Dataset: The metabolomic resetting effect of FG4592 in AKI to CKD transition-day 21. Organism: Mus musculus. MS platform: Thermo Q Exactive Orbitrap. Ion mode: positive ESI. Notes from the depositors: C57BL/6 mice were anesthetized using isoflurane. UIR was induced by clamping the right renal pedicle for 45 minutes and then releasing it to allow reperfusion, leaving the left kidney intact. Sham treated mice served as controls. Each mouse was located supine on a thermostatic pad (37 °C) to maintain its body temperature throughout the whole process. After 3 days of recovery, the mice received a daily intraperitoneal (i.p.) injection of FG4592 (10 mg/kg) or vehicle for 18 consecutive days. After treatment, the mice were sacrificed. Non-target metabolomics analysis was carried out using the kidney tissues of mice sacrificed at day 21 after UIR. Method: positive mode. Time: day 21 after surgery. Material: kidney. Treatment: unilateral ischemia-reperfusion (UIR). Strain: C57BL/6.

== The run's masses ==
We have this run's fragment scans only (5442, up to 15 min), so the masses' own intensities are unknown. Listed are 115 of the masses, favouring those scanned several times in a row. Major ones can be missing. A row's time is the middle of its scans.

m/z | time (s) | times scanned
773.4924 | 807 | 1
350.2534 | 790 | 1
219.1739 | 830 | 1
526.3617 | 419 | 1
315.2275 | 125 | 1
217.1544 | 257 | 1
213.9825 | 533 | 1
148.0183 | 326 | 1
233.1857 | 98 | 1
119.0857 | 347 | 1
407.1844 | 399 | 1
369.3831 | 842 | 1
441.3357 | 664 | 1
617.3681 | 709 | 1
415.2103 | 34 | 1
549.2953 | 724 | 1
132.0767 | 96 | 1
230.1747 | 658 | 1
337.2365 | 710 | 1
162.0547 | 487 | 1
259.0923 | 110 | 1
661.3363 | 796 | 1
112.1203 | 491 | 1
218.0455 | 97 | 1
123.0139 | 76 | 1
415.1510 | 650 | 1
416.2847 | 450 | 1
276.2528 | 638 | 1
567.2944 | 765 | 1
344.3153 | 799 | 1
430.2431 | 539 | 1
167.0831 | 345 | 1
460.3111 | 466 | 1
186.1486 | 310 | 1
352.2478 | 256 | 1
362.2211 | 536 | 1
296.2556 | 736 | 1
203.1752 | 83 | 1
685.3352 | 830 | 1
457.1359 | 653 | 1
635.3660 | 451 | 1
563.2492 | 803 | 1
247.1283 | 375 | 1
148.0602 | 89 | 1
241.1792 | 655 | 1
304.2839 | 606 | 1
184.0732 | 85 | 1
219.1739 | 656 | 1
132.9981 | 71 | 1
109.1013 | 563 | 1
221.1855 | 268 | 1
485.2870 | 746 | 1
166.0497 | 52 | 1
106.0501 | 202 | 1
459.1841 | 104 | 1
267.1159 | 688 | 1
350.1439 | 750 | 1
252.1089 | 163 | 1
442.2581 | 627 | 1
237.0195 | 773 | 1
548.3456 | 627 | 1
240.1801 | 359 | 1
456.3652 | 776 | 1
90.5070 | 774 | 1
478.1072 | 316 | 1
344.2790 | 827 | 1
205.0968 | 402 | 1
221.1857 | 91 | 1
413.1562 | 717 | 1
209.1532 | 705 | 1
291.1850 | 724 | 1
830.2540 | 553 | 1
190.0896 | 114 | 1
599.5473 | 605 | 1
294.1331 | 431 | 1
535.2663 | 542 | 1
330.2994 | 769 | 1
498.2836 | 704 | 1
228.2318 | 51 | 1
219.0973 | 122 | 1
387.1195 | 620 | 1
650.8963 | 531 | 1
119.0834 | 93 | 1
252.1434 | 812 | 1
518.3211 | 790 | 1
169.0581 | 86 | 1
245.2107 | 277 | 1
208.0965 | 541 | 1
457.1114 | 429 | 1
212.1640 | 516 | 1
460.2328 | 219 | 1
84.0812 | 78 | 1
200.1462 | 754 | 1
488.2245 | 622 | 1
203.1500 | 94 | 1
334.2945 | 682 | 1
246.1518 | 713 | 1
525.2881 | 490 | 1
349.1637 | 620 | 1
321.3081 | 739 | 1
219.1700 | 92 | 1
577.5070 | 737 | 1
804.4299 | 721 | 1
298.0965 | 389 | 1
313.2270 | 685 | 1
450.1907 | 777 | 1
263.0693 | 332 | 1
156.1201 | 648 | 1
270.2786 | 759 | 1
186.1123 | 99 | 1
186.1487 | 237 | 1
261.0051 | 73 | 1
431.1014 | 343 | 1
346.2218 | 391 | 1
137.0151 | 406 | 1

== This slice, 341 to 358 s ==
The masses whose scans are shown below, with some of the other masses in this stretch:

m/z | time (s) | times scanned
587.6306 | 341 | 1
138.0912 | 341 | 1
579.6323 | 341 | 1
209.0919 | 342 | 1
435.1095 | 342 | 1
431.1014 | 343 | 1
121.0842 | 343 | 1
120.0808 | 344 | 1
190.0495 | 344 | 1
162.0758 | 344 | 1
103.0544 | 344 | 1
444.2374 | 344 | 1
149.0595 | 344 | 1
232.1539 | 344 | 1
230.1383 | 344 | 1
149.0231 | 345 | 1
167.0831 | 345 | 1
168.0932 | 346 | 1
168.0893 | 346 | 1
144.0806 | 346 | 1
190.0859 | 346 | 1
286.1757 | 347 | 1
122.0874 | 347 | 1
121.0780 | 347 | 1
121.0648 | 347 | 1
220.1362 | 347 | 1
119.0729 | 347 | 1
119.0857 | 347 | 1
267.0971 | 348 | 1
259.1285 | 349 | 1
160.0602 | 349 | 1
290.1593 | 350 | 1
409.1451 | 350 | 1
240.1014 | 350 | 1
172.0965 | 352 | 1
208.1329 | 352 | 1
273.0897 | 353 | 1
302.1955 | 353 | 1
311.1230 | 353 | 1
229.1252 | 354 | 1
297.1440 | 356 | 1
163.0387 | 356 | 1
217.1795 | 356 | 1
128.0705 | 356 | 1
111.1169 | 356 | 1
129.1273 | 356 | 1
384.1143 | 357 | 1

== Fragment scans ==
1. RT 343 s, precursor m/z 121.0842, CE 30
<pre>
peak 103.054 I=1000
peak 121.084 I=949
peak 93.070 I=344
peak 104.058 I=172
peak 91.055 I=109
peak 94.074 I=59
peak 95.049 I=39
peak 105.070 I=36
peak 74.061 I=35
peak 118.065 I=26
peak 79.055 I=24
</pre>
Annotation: Composition C8H10N+; not identified further. The selected precursor is its M+1 isotope peak. The spectrum may be mixed.

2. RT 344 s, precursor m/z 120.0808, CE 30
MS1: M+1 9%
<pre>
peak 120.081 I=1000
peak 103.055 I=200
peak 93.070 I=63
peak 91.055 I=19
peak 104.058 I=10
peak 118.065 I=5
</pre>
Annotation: Composition C8H10N+; not identified further.
Peaks:
- 91.055: C7H7+
- 93.070: C7H9+
- 103.055: C8H7+
- 120.081: precursor

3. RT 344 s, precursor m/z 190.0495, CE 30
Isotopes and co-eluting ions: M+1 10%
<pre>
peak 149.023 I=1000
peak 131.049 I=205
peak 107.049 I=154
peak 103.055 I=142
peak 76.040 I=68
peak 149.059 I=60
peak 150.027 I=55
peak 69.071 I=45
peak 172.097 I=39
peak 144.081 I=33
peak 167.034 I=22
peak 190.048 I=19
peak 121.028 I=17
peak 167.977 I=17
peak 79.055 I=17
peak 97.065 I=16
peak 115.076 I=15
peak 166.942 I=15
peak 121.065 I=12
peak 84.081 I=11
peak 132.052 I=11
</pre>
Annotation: Composition C10H8NO3+; not identified further. This ion alone may not settle the call.
Peaks:
- 103.055: C8H7+
- 107.049: C7H7O+
- 131.049: C9H7O+
- 149.023: C8H5O3+
- 190.048: precursor

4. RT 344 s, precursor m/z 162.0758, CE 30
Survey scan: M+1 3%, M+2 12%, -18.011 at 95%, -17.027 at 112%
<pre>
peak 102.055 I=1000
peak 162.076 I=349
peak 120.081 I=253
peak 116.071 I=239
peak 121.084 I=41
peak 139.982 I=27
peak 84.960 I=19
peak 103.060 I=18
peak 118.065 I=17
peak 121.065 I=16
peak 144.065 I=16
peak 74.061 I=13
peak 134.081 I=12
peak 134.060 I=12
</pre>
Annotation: Likely formula C6H11NO4 ([M+H]+, ion C6H12NO4+). Likely class: Carboxylic acids and derivatives.
Chance of each structure for C6H11NO4 [M+H]+:
- 2-(ethylamino)butanedioic acid, CCNC(CC(=O)O)C(=O)O 13%
- not listed 87%
Peaks:
- 102.055: C4H8NO2+
- 116.071: C5H10NO2+
- 162.076: precursor

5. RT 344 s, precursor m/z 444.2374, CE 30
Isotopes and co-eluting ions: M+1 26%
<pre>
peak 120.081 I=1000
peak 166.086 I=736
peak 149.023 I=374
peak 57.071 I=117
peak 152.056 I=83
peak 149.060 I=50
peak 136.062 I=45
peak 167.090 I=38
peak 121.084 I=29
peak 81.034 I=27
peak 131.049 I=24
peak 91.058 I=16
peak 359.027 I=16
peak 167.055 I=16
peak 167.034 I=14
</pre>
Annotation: The ion is best explained as C25H34NO6+.
Peaks:
- 57.071: C4H9+
- 120.081: C8H10N+
- 136.062: C4H10NO4+
- 149.023: C8H5O3+
- 149.060: C9H9O2+
- 152.056: C4H10NO5+
- 166.086: C9H12NO2+

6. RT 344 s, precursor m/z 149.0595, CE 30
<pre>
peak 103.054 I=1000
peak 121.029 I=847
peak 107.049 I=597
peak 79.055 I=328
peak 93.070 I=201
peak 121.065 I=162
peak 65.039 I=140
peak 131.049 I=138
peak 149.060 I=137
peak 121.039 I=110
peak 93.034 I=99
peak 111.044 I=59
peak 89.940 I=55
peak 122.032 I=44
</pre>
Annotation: Composition C9H9O2+; not identified further.
Peaks:
- 65.039: C5H5+
- 79.055: C6H7+
- 93.034: C6H5O+
- 93.070: C7H9+
- 103.054: C8H7+
- 107.049: C7H7O+
- 111.044: C6H7O2+
- 121.029: C7H5O2+
- 121.065: C8H9O+
- 131.049: C9H7O+
- 149.060: precursor

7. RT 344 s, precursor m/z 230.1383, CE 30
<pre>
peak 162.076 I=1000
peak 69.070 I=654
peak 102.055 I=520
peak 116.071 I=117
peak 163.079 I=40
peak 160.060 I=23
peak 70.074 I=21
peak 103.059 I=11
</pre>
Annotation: Composition C11H20NO4+; not identified further. Likely class: Carboxylic acids and derivatives.
Peaks:
- 69.070: C5H9+
- 102.055: C4H8NO2+
- 116.071: C5H10NO2+
- 162.076: C6H12NO4+

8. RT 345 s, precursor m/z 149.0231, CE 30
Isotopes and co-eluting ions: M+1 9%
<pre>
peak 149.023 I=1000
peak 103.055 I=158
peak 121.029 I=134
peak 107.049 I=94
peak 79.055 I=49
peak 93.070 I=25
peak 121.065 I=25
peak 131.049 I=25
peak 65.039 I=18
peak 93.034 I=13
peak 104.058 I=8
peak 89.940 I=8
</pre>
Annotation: Composition C8H5O3+; not identified further.

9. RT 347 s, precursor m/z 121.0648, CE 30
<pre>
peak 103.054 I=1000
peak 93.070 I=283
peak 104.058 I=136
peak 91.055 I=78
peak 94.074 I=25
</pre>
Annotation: Composition C8H9O+; not identified further.
Peaks:
- 91.055: C7H7+
- 93.070: C7H9+
- 103.054: C8H7+

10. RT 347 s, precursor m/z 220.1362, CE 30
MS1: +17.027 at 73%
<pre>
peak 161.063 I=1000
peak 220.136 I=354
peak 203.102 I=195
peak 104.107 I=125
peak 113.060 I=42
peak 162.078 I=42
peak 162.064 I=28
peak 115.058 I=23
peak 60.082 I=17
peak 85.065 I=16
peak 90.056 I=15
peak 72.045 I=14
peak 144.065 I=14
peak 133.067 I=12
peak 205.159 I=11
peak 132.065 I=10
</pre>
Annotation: Precursor loses C3H9N to 161.063. Formula candidates: C10H22NO2S+ 0.79. Top candidate: [M+H]+ of C10H21NO2S. If C10H22NO2S+: assigned product ions: 161.063 C7H13O2S+, 113.060 C6H9O2+, 104.107 C5H14NO+.

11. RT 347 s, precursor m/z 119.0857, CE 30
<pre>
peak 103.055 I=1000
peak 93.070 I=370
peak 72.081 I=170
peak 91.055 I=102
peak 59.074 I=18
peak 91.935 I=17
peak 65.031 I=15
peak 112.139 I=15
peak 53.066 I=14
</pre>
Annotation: By mass alone: 103.055 C8H7+, 93.070 C7H9+, 91.055 C7H7+. The spectrum may be mixed.

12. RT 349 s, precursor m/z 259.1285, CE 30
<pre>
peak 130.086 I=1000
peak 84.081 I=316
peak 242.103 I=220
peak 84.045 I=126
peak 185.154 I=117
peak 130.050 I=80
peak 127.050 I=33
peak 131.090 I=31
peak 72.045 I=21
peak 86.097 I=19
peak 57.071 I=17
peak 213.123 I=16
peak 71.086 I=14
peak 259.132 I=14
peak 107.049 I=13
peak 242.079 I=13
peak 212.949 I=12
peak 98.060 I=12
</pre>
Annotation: Likely formula C11H18N2O5 ([M+H]+, ion C11H19N2O5+). Likely class: Carboxylic acids and derivatives.
Chance of each structure for C11H18N2O5 [M+H]+:
- C=C(C)CC(NC(=O)CCC(N)C(=O)O)C(=O)O (in silico) 6%
- CC=C(C)C(NC(=O)CCC(N)C(=O)O)C(=O)O (in silico) 5%
- not listed 89%
Peaks:
- 84.045: C4H6NO+
- 84.081: C5H10N+
- 130.050: C5H8NO3+
- 130.086: C6H12NO2+
- 242.103: C11H16NO5+
- 259.132: precursor

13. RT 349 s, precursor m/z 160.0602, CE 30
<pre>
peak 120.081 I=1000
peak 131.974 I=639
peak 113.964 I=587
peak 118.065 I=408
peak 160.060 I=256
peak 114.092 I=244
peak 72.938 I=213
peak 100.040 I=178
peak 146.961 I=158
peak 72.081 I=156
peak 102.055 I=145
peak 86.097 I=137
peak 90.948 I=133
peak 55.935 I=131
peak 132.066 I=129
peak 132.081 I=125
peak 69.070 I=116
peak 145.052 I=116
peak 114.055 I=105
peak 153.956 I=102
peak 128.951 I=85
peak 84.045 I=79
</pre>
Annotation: Composition C6H10NO4+; not identified further. This ion alone may not settle the call. Much of the strong signal is not assigned to this ion. The spectrum may be mixed.

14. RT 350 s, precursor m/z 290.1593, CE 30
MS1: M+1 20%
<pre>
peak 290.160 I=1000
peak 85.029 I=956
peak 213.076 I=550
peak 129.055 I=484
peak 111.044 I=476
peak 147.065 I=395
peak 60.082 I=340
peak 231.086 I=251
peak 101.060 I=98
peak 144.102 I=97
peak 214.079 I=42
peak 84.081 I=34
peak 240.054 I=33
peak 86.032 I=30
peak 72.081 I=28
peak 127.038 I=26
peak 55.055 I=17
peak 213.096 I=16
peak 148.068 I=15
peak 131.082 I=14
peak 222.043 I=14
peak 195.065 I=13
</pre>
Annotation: Lipid CAR 6:1;O2 (C13H23NO6, [M+H]+), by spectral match.
Peaks:
- 60.082: C3H10N+
- 85.029: C4H5O2+
- 111.044: C6H7O2+
- 129.055: C6H9O3+
- 144.102: C7H14NO2+
- 213.076: C10H13O5+
- 231.086: C10H15O6+
- 290.160: precursor

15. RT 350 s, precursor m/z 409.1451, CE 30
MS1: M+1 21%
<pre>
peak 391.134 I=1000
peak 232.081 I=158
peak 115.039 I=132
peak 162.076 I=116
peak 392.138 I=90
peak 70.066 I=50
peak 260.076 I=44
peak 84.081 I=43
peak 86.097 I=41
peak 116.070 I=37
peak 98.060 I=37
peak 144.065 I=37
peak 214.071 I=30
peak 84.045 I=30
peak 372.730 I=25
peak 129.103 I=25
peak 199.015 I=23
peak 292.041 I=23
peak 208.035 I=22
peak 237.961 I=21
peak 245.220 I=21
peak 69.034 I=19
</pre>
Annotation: By mass alone: 115.039 C5H7O3+, 70.066 C4H8N+.

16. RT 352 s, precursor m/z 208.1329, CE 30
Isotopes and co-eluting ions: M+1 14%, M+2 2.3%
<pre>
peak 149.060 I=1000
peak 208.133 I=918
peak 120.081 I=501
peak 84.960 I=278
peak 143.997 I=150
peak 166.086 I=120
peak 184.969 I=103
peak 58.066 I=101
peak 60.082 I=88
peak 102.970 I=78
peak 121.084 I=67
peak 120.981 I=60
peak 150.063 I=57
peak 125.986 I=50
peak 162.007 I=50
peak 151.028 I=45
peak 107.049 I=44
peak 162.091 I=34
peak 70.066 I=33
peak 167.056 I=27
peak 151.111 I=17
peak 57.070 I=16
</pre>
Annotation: Composition C12H18NO2+; not identified further.
Peaks:
- 58.066: C3H8N+
- 60.082: C3H10N+
- 107.049: C7H7O+
- 120.081: C8H10N+
- 149.060: C9H9O2+
- 166.086: C9H12NO2+
- 208.133: precursor

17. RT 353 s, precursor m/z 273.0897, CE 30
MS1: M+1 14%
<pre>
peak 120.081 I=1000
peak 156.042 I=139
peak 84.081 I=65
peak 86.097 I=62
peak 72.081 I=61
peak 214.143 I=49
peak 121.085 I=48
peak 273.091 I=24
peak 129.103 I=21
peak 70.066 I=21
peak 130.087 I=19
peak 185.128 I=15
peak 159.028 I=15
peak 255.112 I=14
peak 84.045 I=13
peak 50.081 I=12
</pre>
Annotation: Formula candidates: C11H17N2O4S+ 0.88. Top candidate: [M+H]+ of C11H16N2O4S. If C11H17N2O4S+: fragment formulas: 120.081 C8H10N+, 86.097 C5H12N+, 84.081 C5H10N+, 72.081 C4H10N+.

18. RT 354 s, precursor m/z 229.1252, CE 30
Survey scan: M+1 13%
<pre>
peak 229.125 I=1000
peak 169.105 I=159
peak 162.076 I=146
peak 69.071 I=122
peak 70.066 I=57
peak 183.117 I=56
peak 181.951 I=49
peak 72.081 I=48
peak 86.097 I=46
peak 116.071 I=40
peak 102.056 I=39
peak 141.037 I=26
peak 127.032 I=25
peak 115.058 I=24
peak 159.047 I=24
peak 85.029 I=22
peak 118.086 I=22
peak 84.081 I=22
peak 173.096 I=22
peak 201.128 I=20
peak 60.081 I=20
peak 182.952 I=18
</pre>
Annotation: Precursor loses C2H4O2 to 169.105. By mass alone: 118.086 C5H12NO2+, 116.071 C5H10NO2+, 85.029 C4H5O2+, 69.071 C5H9+.

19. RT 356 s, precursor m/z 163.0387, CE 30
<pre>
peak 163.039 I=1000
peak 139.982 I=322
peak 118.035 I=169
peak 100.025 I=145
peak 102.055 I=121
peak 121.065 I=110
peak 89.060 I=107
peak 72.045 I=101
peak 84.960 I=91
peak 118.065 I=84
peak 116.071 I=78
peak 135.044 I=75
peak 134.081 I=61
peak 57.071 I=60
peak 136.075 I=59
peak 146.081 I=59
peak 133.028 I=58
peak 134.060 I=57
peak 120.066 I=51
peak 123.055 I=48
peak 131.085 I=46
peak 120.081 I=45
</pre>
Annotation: By mass alone: 116.071 C5H10NO2+, 102.055 C4H8NO2+, 89.060 C4H9O2+, 72.045 C3H6NO+. Possible markers: 89.060 (polyethylene glycol unit). The spectrum may be mixed.

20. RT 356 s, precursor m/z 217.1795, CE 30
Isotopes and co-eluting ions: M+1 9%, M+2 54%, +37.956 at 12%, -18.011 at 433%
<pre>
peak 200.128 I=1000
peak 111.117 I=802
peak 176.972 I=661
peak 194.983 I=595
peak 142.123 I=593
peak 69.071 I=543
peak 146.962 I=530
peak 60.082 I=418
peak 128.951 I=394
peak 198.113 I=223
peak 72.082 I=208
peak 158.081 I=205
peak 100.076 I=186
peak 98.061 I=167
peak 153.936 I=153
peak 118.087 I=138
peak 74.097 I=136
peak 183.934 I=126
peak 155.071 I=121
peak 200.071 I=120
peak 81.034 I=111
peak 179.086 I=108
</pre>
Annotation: Best ion formula, uncertain: C12H25O3+. A better scan would help confirm this. Much of the strong signal is not assigned to this ion.

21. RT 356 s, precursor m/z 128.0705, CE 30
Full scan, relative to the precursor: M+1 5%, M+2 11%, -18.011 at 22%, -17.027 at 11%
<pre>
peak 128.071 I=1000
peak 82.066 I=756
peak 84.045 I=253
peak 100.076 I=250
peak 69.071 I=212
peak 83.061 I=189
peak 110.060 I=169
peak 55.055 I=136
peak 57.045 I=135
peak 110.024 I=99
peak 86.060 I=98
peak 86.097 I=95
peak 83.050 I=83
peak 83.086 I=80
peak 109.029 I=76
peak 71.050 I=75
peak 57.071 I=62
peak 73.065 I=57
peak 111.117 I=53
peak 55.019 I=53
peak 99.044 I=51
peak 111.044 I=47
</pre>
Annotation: Best ion formula, uncertain: C6H10NO2+.
Peaks:
- 55.019: C3H3O+
- 55.055: C4H7+
- 57.071: C4H9+
- 69.071: C5H9+
- 71.050: C4H7O+
- 73.065: C4H9O+
- 82.066: C5H8N+
- 83.050: C5H7O+
- 84.045: C4H6NO+
- 86.060: C4H8NO+
- 99.044: C5H7O2+
- 100.076: C5H10NO+
- 110.060: C6H8NO+
- 111.044: C6H7O2+
- 128.071: precursor

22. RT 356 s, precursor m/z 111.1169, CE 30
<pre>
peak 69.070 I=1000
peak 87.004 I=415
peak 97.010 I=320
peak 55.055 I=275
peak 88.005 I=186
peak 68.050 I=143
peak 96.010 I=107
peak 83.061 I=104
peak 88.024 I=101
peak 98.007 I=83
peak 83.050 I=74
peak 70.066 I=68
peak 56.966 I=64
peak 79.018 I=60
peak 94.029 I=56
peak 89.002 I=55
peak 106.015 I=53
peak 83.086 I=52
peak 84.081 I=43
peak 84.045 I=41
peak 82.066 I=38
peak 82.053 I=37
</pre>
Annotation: Best ion formula, uncertain: C8H15+. The spectrum may be mixed.

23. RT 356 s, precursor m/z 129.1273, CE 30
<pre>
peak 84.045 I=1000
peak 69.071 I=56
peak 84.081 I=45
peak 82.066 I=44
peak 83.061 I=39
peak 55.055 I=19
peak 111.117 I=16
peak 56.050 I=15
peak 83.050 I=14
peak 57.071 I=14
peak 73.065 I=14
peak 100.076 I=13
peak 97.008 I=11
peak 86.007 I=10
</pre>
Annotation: Best ion formula, uncertain: C8H17O+. This ion alone may not settle the call. Much of the strong signal is not assigned to this ion. The spectrum may be mixed.

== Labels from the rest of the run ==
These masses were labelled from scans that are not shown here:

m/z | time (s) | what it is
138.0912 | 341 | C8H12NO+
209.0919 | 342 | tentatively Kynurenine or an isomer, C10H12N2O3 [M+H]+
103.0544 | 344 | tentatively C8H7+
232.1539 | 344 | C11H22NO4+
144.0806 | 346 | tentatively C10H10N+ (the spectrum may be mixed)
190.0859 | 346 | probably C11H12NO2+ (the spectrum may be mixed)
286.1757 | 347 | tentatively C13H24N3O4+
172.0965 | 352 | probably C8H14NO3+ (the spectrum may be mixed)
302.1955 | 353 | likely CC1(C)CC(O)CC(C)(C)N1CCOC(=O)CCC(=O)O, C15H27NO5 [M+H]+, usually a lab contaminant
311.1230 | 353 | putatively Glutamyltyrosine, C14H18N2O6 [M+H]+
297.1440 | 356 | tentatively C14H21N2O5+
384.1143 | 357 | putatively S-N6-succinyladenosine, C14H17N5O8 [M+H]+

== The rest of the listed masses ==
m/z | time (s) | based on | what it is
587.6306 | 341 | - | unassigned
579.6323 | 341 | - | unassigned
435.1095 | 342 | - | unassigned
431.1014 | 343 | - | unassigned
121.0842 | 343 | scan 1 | perhaps an isotope peak of C8H10N+
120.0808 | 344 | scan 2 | C8H10N+
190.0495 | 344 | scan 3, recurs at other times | probably C10H8NO3+ (perhaps background, or a peak's tail)
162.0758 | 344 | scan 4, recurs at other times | probably C6H11NO4 [M+H]+ (perhaps background, or a peak's tail)
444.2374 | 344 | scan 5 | C25H34NO6+
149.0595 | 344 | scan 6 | C9H9O2+
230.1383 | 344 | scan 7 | C11H20NO4+
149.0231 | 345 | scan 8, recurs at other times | probably C8H5O3+ (perhaps background, or a peak's tail)
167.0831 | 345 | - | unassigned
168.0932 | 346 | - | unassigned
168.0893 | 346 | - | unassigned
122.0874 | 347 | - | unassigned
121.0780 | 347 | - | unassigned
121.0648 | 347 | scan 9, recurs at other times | C8H9O+ (perhaps background, or a peak's tail)
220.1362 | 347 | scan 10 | unassigned
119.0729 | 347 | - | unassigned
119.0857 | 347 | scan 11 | unassigned
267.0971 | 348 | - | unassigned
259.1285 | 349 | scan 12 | probably C11H18N2O5 [M+H]+
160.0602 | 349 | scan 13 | probably C6H10NO4+ (the spectrum may be mixed)
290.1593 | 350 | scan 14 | putatively CAR 6:1;O2, C13H23NO6 [M+H]+
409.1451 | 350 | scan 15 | unassigned
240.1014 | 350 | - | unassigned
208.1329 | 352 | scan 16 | C12H18NO2+
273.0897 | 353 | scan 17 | unassigned
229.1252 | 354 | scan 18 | unassigned
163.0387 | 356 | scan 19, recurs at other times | unassigned (perhaps background, or a peak's tail)
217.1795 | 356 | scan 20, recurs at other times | tentatively C12H25O3+ (the spectrum may be mixed) (perhaps background, or a peak's tail)
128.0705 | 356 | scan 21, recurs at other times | tentatively C6H10NO2+ (perhaps background, or a peak's tail)
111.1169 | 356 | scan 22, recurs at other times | tentatively C8H15+ (the spectrum may be mixed) (perhaps background, or a peak's tail)
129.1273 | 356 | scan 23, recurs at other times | tentatively C8H17O+ (the spectrum may be mixed) (perhaps background, or a peak's tail)